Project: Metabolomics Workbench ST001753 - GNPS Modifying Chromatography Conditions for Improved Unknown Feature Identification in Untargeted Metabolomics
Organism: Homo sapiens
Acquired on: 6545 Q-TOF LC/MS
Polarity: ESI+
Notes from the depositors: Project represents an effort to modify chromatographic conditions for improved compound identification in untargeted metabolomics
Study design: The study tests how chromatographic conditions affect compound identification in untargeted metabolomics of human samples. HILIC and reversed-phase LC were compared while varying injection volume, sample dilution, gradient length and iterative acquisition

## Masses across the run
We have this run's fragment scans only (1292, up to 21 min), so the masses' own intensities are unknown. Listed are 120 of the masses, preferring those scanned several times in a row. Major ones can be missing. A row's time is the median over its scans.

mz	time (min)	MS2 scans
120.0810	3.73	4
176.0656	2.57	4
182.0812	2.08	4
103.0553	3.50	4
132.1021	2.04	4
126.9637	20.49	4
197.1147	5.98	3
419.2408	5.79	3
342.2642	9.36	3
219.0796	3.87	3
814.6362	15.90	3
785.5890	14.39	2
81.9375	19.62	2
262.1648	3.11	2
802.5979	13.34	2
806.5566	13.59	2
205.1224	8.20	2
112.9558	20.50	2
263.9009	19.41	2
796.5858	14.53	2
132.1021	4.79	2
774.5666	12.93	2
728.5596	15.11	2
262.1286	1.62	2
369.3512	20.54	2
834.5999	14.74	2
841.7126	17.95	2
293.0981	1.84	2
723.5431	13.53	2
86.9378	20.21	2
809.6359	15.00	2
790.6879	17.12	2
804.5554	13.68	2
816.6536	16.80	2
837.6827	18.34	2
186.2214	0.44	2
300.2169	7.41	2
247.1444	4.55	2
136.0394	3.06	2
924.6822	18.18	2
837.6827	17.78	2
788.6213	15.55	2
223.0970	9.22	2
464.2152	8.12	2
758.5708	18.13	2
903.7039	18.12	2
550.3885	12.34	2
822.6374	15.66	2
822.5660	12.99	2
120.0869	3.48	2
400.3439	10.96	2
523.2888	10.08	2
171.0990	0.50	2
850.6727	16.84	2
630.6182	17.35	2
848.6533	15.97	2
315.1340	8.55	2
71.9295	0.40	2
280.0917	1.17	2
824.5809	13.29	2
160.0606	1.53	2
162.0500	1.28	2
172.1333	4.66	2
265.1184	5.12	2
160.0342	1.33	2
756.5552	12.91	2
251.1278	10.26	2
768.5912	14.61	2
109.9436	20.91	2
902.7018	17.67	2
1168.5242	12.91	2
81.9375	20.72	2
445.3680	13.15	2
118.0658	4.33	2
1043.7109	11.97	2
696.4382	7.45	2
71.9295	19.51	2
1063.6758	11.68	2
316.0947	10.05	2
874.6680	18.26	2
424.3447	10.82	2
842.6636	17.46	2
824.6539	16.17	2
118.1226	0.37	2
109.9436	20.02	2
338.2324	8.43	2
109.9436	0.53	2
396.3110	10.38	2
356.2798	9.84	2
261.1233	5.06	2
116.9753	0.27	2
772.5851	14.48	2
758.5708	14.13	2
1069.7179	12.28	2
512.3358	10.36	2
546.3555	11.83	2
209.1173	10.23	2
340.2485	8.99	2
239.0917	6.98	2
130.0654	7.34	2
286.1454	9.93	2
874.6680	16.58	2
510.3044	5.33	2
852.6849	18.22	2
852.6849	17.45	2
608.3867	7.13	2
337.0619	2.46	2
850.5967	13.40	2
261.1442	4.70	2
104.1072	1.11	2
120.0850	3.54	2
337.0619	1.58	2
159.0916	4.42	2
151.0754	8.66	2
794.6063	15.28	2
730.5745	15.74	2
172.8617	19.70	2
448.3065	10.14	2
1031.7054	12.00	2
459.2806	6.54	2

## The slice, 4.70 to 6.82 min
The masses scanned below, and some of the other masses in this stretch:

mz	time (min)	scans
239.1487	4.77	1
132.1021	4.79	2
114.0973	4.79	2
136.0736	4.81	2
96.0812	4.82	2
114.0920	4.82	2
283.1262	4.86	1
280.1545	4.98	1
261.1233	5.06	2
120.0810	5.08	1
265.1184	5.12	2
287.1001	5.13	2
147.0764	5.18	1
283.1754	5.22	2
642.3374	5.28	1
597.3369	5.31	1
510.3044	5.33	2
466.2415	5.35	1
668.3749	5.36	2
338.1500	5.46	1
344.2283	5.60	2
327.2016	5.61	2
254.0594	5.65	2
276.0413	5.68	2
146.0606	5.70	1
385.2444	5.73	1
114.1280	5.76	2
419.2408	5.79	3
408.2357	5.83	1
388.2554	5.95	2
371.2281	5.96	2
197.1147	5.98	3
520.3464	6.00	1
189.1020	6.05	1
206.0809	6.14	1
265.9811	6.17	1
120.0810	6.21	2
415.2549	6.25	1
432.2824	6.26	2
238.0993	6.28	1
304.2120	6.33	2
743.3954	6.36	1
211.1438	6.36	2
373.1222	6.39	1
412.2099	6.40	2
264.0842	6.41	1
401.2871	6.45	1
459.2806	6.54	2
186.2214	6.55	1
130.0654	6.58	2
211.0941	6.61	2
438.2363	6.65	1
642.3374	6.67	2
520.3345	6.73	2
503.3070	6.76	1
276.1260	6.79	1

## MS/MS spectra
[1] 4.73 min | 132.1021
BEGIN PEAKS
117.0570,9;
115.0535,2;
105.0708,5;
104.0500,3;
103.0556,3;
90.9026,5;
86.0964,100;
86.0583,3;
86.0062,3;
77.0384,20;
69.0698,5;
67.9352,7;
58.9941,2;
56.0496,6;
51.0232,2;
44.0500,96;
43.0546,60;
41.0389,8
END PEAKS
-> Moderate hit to Leucine, CC(C)CC(N)C(=O)O; C6H13NO2 as [M+H]+. The formula is firmer than the structure. (Organic acids and derivatives > Carboxylic acids and derivatives).
Peak assignments: 41.0389 C3H5+ (loss of C3H9NO2); 43.0546 C3H7+ (loss of C3H7NO2); 44.0500 C2H6N+ (loss of C4H8O2); 69.0698 C5H9+ (loss of CH5NO2); 86.0964 C5H12N+ (loss of CH2O2)

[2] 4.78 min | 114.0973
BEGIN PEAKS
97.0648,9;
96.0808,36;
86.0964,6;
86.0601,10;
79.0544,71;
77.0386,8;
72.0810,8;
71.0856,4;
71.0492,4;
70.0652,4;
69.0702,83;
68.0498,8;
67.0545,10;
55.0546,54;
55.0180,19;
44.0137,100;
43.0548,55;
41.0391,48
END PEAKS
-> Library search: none. Formula: undetermined.

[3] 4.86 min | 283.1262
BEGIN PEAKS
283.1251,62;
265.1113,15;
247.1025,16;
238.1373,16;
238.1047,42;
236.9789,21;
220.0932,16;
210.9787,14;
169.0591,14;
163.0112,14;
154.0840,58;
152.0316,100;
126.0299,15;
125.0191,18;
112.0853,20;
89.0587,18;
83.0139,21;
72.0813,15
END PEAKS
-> Tentative composition C11H20N2NaO5+. Likely class: Carboxylic acids and derivatives.
Peak assignments: 72.0813 C4H10N+; 89.0587 C4H9O2+ (loss of C7H11N2NaO3); 152.0316 C5H7NNaO3+ (loss of C6H13NO2); 154.0840 C6H13NNaO2+ (loss of C5H7NO3); 169.0591 C5H10N2NaO3+ (loss of C6H10O2); 220.0932 C10H15NNaO3+ (loss of CH5NO2); 238.1047 C10H17NNaO4+ (loss of CH3NO); 283.1251 C11H20N2NaO5+ (precursor)
Ranked candidates for C11H20N2O5 [M+Na]+: gamma-Glutamylleucine, CC(C)CC(NC(=O)CCC(N)C(=O)O)C(=O)O, p=0.10; gamma-Glu-Ile, CCC(C)C(NC(=O)CCC(N)C(=O)O)C(=O)O, p=0.04; other, p=0.86

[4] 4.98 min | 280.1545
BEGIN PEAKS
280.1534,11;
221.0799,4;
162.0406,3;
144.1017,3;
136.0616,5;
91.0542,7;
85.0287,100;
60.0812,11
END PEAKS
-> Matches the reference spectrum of Phenylacetyl-carnitine. Formula C15H22NO4, ion [M]+, structure C[N+](C)(C)CC(CC(=O)O)OC(=O)Cc1ccccc1.
Peak assignments: 60.0812 C3H10N+ protonated trimethylamine; 85.0287 C4H5O2+ acylcarnitine marker; 91.0542 C7H7+ benzyl/tropylium; 144.1017 C7H14NO2+ (loss of C8H8O2); 221.0799 C12H13O4+ (*CC(CC(=O)O)OC(=O)Cc1ccccc1); 280.1534 C15H22NO4+ (precursor)

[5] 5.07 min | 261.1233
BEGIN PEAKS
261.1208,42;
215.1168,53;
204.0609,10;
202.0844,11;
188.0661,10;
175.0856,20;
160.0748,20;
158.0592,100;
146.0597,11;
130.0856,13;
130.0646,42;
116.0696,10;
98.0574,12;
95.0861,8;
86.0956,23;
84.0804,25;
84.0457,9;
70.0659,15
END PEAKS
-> Composition C14H17N2O3+; not identified further. Likely class: Carboxylic acids and derivatives.
Peak assignments: 70.0659 C4H8N+ (loss of C10H9NO3); 84.0804 C5H10N+ (loss of C9H7NO3); 86.0956 C5H12N+ (loss of C9H5NO3); 95.0861 C7H11+ (loss of C7H6N2O3); 116.0696 C5H10NO2+ (loss of C9H7NO); 130.0646 C9H8N+ (loss of C5H9NO3); 130.0856 C6H12NO2+ (loss of C8H5NO); 146.0597 C9H8NO+ (loss of C5H9NO2); 158.0592 C10H8NO+ (loss of C4H9NO2); 160.0748 C10H10NO+ (loss of C4H7NO2); 175.0856 C10H11N2O+ (loss of C4H6O2); 215.1168 C13H15N2O+ (loss of CH2O2); 261.1208 C14H17N2O3+ (precursor)

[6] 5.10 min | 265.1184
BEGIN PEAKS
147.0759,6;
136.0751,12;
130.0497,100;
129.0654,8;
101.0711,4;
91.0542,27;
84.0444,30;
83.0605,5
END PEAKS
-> [M+H]+, C13H16N2O4, N=C(O)CCC(N=C(O)Cc1ccccc1)C(=O)O, Phenylacetylglutamine [level 2]. Belongs to Carboxylic acids and derivatives.
Peak assignments: 83.0605 C4H7N2+ (loss of C9H10O4); 84.0444 C4H6NO+ (loss of C9H11NO3); 91.0542 C7H7+ benzyl/tropylium; 101.0711 C4H9N2O+ (loss of C9H8O3); 129.0654 C5H9N2O2+ (loss of C8H8O2); 130.0497 C5H8NO3+ (*C(CCC(=N)O)C(=O)O); 136.0751 C8H10NO+ (*N=C(O)Cc1ccccc1); 147.0759 C5H11N2O3+ (loss of C8H6O)

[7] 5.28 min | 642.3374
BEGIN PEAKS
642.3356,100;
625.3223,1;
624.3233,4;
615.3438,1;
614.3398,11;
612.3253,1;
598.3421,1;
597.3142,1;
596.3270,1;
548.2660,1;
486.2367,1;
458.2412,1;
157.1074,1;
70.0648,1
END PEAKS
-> C36H42F2N7O2+ fits the precursor's mass; [M+H]+ of C36H41F2N7O2. Structure not assigned.
Peak assignments: 70.0648 C4H8N+; 157.1074 C6H13N4O+; 458.2412 C29H30F2N3+ (loss of C7H12N4O2); 486.2367 C30H30F2N3O+ (loss of C6H12N4O); 597.3142 C35H39F2N6O+ (loss of CH3NO); 598.3421 C35H42F2N7+ (loss of CO2); 612.3253 C35H40F2N7O+ (loss of CH2O); 614.3398 C35H42F2N7O+ (loss of CO); 624.3233 C36H40F2N7O+ (loss of H2O); 642.3356 C36H42F2N7O2+ (precursor)

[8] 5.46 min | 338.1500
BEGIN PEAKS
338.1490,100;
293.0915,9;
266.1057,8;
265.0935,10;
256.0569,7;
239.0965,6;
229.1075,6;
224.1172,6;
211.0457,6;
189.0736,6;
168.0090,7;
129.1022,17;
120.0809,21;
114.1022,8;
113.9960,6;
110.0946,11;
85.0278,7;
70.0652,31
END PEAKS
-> Tentative composition C19H20N3O3+.

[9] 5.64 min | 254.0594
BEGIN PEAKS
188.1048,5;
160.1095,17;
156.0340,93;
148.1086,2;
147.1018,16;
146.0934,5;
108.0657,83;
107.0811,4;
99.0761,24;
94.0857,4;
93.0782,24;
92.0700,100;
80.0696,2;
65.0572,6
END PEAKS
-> Composition C10H12N3O3S+; not identified further. This scan alone may not settle the call.

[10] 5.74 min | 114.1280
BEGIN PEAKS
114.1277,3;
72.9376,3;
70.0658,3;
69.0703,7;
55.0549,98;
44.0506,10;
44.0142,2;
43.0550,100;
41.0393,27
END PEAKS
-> Composition C7H16N+; not identified further.
Peak assignments: 41.0393 C3H5+ (loss of C4H11N); 43.0550 C3H7+ (loss of C4H9N); 55.0549 C4H7+ (loss of C3H9N); 69.0703 C5H9+ (loss of C2H7N); 114.1277 C7H16N+ (precursor)

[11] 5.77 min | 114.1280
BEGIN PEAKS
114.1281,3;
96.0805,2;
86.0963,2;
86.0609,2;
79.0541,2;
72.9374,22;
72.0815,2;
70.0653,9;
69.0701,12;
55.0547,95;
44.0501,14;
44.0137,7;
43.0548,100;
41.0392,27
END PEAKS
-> Likely formula C7H15N ([M+H]+, ion C7H16N+).
Peak assignments: 41.0392 C3H5+ (loss of C4H11N); 43.0548 C3H7+ (loss of C4H9N); 44.0501 C2H6N+ (loss of C5H10); 55.0547 C4H7+ (loss of C3H9N); 69.0701 C5H9+ (loss of C2H7N); 70.0653 C4H8N+ (loss of C3H8); 114.1281 C7H16N+ (precursor)

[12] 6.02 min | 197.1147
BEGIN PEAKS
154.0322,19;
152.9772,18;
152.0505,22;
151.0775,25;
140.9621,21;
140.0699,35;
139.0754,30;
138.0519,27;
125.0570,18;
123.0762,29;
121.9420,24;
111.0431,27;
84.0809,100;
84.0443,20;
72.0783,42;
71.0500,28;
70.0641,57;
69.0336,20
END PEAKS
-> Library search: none. Formula: undetermined.

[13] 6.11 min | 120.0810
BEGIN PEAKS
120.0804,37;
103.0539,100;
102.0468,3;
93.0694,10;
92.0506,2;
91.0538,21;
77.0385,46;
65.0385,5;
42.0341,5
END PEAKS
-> Composition C8H10N+; not identified further.
Peak assignments: 42.0341 C2H4N+ (loss of C6H6); 65.0385 C5H5+ (loss of C3H5N); 77.0385 C6H5+ (loss of C2H5N); 91.0538 C7H7+ (loss of CH3N); 93.0694 C7H9+ (loss of HCN); 103.0539 C8H7+ (loss of NH3); 120.0804 C8H10N+ (precursor)

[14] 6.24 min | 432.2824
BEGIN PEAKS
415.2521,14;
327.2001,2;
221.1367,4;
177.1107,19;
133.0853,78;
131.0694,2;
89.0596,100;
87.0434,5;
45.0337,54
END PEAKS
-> [M+NH4]+ of C18H38O10, probably Nonaethylene glycol, OCCOCCOCCOCCOCCOCCOCCOCCOCCO. Likely class: Organooxygen compounds.
Peak assignments: 45.0337 C2H5O+; 87.0434 C4H7O2+; 89.0596 C4H9O2+ (*CCOCCO); 133.0853 C6H13O3+ (*CCOCCOCCO); 415.2521 C18H39O10+ (loss of NH3)
Ranked candidates for C18H38O10 [M+NH4]+: Nonaethylene glycol, OCCOCCOCCOCCOCCOCCOCCOCCOCCO, p=0.86; other, p=0.14

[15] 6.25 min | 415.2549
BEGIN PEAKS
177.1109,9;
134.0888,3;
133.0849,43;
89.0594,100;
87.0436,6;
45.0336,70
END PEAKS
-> Comes out with scan 14, and the two masses fit one molecule, C18H38O10, as [M+NH4]+ there and [M+H]+ here. Tentatively Nonaethylene glycol, OCCOCCOCCOCCOCCOCCOCCOCCOCCO or a related isomer (C18H38O10, [M+H]+). Likely class: Organooxygen compounds.
Peak assignments: 45.0336 C2H5O+; 87.0436 C4H7O2+; 89.0594 C4H9O2+; 133.0849 C6H13O3+; 177.1109 C8H17O4+
Ranked candidates for C18H38O10 [M+H]+: Nonaethylene glycol, OCCOCCOCCOCCOCCOCCOCCOCCOCCO, p=0.36; other, p=0.64

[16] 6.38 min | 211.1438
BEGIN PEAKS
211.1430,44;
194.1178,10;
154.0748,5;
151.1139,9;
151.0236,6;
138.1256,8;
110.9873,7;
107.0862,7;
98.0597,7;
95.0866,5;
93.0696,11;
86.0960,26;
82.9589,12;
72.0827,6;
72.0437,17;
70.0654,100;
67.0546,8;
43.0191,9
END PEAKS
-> Tentatively Cyclo(proline-leucine), CC(C)CC1NC(=O)C2CCCN2C1=O or a related isomer (C11H18N2O2, [M+H]+). Likely class: Carboxylic acids and derivatives.
Peak assignments: 67.0546 C5H7+ (loss of C6H12N2O2); 70.0654 C4H8N+ (loss of C7H11NO2); 72.0437 C3H6NO+ (loss of C8H13NO); 86.0960 C5H12N+ (loss of C6H7NO2); 93.0696 C7H9+ (loss of C4H10N2O2); 98.0597 C5H8NO+ (loss of C6H11NO); 107.0862 C8H11+ (loss of C3H8N2O2); 194.1178 C11H16NO2+ (loss of NH3); 211.1430 C11H19N2O2+ (precursor)

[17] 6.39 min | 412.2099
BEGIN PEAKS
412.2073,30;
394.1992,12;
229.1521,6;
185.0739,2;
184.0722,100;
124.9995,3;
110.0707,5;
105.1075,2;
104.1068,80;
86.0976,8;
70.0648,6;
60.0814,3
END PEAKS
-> Tentatively the lipid LPC 9:1;O (C17H34NO8P, [M+H]+).
Peak assignments: 70.0648 C4H8N+; 104.1068 C5H14NO+; 184.0722 C5H15NO4P+; 394.1992 C17H33NO7P+ (loss of H2O); 412.2073 C17H35NO8P+ (precursor)

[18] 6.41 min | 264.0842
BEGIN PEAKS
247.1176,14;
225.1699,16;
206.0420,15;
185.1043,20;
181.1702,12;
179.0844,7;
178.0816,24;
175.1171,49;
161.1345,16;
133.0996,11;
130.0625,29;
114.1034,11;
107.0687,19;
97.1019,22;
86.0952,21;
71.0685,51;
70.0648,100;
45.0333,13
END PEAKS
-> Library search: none. Formula: undetermined. Small ions: 97.1019 C7H13+, 70.0648 C4H8N+, 45.0333 C2H5O+. Commonly read as 70.0648 (proline immonium), though other structures fit.

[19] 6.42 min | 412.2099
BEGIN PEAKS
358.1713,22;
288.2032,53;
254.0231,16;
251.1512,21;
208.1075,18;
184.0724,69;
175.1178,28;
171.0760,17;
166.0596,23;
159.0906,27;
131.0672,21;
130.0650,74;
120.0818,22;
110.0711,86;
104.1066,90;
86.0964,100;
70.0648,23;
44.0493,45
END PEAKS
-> Tentatively the lipid LPC 9:1;O (C17H34NO8P, [M+H]+). This scan alone may not settle the call.
Peak assignments: 44.0493 C2H6N+; 70.0648 C4H8N+; 86.0964 C5H12N+; 104.1066 C5H14NO+; 130.0650 C9H8N+; 184.0724 C5H15NO4P+; 251.1512 C14H21NO3+•

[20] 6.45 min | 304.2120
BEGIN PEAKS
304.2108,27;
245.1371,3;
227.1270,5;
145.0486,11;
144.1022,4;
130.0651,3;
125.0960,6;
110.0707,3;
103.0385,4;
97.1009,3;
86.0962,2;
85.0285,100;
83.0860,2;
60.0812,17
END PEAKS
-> Level 3: CAR 8:0;O | C15H29NO5 | [M+H]+.
Peak assignments: 60.0812 C3H10N+; 85.0285 C4H5O2+; 103.0385 C4H7O3+; 125.0960 C8H13O+ (loss of C7H17NO4); 145.0486 C6H9O4+ (loss of C9H21NO); 227.1270 C12H19O4+; 304.2108 C15H30NO5+ (precursor)

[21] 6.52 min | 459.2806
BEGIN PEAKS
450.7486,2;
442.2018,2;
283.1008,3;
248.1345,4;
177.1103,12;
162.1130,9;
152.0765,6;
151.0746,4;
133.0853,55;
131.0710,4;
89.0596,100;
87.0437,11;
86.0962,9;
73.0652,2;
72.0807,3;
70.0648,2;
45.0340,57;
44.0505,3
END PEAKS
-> Likely decaethylene glycol, OCCOCCOCCOCCOCCOCCOCCOCCOCCOCCO or a close isomer (C20H42O11, [M+H]+). Likely class: Organooxygen compounds.
Peak assignments: 45.0340 C2H5O+; 87.0437 C4H7O2+; 89.0596 C4H9O2+; 131.0710 C6H11O3+; 133.0853 C6H13O3+
Ranked candidates for C20H42O11 [M+H]+: decaethylene glycol, OCCOCCOCCOCCOCCOCCOCCOCCOCCOCCO, p=0.39; other, p=0.61

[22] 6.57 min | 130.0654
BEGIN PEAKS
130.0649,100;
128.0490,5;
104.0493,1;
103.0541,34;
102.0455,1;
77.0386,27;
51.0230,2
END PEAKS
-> Composition C9H8N+; not identified further.
Peak assignments: 51.0230 C4H3+ (loss of C5H5N); 77.0386 C6H5+ (loss of C3H3N); 103.0541 C8H7+ (loss of HCN); 130.0649 C9H8N+ (precursor)

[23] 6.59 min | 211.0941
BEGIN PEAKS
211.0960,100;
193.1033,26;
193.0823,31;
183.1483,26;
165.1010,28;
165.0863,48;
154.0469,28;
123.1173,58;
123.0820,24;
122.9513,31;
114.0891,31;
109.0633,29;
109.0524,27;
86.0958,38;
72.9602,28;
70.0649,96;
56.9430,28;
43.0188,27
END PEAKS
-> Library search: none. Formula: undetermined. Losses from the precursor: H2O to 193.0823. Small ions: 70.0649 C4H8N+. Commonly read as 70.0649 (proline immonium), though other structures fit.

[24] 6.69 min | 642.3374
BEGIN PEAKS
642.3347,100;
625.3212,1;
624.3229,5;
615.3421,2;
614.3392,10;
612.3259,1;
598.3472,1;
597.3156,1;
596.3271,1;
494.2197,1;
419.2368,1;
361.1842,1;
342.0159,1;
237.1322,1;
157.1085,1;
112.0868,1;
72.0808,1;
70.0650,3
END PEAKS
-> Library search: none. Formula: undetermined. Losses from the precursor: H2O to 624.3229, CO to 614.3392, CH2O to 612.3259, CH3NO to 597.3156. Small ions: 70.0650 C4H8N+. Commonly read as 70.0650 (proline immonium), though other structures fit.

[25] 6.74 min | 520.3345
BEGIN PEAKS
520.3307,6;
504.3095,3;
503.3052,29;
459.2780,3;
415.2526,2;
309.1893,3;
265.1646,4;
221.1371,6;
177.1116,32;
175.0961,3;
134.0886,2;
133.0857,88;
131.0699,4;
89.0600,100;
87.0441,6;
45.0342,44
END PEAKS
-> Formula C22H46O12, ion [M+NH4]+. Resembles undecaethylene glycol (O(CCOCCOCCO)CCOCCOCCOCCOCCOCCOCCOCCO) but not peak for peak; possibly an isomer. (Organic oxygen compounds > Organooxygen compounds).
Peak assignments: 87.0441 C4H7O2+; 89.0600 C4H9O2+; 131.0699 C6H11O3+; 133.0857 C6H13O3+; 175.0961 C8H15O4+; 177.1116 C8H17O4+; 221.1371 C10H21O5+; 503.3052 C22H47O12+ (loss of NH3); 520.3307 C22H50NO12+ (precursor)

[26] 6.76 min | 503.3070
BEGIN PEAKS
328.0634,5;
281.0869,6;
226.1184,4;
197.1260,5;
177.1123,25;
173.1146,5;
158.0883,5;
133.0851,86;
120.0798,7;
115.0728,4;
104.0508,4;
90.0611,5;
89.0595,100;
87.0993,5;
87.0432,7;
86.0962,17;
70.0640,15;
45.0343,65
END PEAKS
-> Comes out with scan 25, and together they fit one molecule, C22H46O12, as [M+NH4]+ there and [M+H]+ here. Without that clue: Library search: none. Formula: undetermined. Small ions: 120.0798 C8H10N+, 89.0595 C4H9O2+, 87.0432 C4H7O2+, 86.0962 C5H12N+, 70.0640 C4H8N+, 45.0343 C2H5O+. Commonly read as 89.0595 (polyethylene glycol unit), 86.0962 (leucine or isoleucine immonium), though other structures fit.

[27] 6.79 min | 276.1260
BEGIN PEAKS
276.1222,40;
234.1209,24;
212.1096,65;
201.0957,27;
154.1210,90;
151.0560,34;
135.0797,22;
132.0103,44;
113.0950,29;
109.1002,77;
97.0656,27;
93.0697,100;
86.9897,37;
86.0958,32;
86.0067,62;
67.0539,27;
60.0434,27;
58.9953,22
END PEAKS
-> Tentative composition C12H22NO4S+.
Peak assignments: 58.9953 C2H3S+; 60.0434 C2H6NO+; 67.0539 C5H7+; 86.0067 C3H4NS+ (loss of C9H18O4); 86.0958 C5H12N+ (loss of C7H10O4S); 86.9897 C3H3OS+ (loss of C9H19NO3); 93.0697 C7H9+ (loss of C5H13NO4S); 97.0656 C6H9O+ (loss of C6H13NO3S); 109.1002 C8H13+ (loss of C4H9NO4S); 113.0950 C7H13O+ (loss of C5H9NO3S); 132.0103 C4H6NO2S+ (loss of C8H16O2); 135.0797 C9H11O+; 212.1096 C11H18NOS+ (loss of CH2O2 + H2O)
Ranked candidates for C12H21NO4S [M+H]+: 2-(7-carboxyheptyl)-1,3-thiazolidine-4-carboxylic acid, O=C(O)CCCCCCCC1NC(C(=O)O)CS1, p=0.34; other, p=0.66

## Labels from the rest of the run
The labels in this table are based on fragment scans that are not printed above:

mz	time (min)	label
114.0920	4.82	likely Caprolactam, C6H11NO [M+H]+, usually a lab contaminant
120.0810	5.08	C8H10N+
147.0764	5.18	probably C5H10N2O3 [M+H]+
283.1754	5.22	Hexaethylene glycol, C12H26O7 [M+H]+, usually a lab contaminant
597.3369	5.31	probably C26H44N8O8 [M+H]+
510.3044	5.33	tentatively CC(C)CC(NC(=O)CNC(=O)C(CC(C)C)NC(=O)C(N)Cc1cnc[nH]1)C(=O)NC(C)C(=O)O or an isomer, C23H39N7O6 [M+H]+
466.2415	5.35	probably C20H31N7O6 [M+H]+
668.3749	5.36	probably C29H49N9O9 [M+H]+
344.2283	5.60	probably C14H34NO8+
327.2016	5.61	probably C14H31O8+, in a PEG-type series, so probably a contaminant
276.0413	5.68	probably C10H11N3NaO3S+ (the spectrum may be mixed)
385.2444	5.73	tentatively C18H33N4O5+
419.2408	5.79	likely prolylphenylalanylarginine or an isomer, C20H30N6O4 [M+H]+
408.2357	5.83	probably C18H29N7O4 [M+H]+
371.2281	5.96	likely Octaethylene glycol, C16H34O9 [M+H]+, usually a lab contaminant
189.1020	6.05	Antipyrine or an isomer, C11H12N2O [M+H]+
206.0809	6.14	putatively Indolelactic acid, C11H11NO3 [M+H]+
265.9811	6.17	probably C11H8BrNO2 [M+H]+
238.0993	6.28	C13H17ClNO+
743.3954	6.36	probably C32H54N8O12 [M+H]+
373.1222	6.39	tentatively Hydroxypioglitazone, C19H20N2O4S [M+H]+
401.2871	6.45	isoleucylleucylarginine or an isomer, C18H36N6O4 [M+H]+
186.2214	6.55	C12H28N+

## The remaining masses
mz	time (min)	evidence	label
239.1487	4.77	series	likely an ethoxylated polymer, in a series 44.026 Da apart in neutral mass
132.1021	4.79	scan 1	tentatively Leucine or an isomer, C6H13NO2 [M+H]+
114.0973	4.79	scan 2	unassigned
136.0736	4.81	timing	probably [M+Na]+ of the molecule that gives 114.0920 (likely Caprolactam), usually a lab contaminant
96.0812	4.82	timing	probably [M+H-H2O]+ of the molecule that gives 114.0920 (likely Caprolactam), usually a lab contaminant
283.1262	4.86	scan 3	tentatively C11H20N2NaO5+
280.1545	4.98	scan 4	putatively Phenylacetyl-carnitine, C15H22NO4 [M]+
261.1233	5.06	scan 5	C14H17N2O3+
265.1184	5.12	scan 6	putatively Phenylacetylglutamine, C13H16N2O4 [M+H]+
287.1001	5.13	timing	probably [M+Na]+ of the molecule that gives 265.1184 (putatively Phenylacetylglutamine)
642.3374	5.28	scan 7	probably C36H41F2N7O2 [M+H]+
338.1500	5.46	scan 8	tentatively C19H20N3O3+
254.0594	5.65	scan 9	probably C10H12N3O3S+
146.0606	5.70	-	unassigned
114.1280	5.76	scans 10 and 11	probably C7H15N [M+H]+
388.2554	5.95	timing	probably [M+NH4]+ of the molecule that gives 371.2281 (likely Octaethylene glycol), usually a lab contaminant
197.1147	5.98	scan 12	unassigned
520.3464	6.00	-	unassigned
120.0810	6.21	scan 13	C8H10N+
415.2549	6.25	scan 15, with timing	probably [M+H]+ of the molecule that gives 432.2824 (likely Nonaethylene glycol), usually a lab contaminant
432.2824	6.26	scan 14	likely Nonaethylene glycol, C18H38O10 [M+NH4]+, usually a lab contaminant
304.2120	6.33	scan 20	CAR 8:0;O, C15H29NO5 [M+H]+
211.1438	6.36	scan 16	tentatively Cyclo(proline-leucine) or an isomer, C11H18N2O2 [M+H]+
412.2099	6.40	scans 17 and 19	tentatively LPC 9:1;O, C17H34NO8P [M+H]+
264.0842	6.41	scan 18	unassigned
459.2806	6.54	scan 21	likely decaethylene glycol or an isomer, C20H42O11 [M+H]+, usually a lab contaminant
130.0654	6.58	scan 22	C9H8N+
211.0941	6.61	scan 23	unassigned
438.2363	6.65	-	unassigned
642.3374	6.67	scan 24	unassigned
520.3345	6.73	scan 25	tentatively undecaethylene glycol or an isomer, C22H46O12 [M+NH4]+, usually a lab contaminant
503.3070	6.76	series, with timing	probably [M+H]+ of the molecule that gives 520.3345 (tentatively undecaethylene glycol or an isomer), usually a lab contaminant
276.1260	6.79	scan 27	tentatively C12H22NO4S+

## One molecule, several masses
- At 4.82 min, 3 masses probably come from one molecule, likely Caprolactam (C6H11NO), usually a lab contaminant: 114.0920 [M+H]+, 136.0736 [M+Na]+ and 96.0812 [M+H-H2O]+.
- At 5.12 min, 2 masses probably come from one molecule, putatively Phenylacetylglutamine (C13H16N2O4): 265.1184 [M+H]+ and 287.1001 [M+Na]+.
- At 5.96 min, 2 masses probably come from one molecule, likely Octaethylene glycol (C16H34O9), usually a lab contaminant: 371.2281 [M+H]+ and 388.2554 [M+NH4]+.
- At 6.26 min, 2 masses probably come from one molecule, likely Nonaethylene glycol (C18H38O10), usually a lab contaminant: 432.2824 [M+NH4]+ and 415.2549 [M+H]+.
- At 6.73 min, 2 masses probably come from one molecule, tentatively undecaethylene glycol or an isomer (C22H46O12), usually a lab contaminant: 520.3345 [M+NH4]+ and 503.3070 [M+H]+.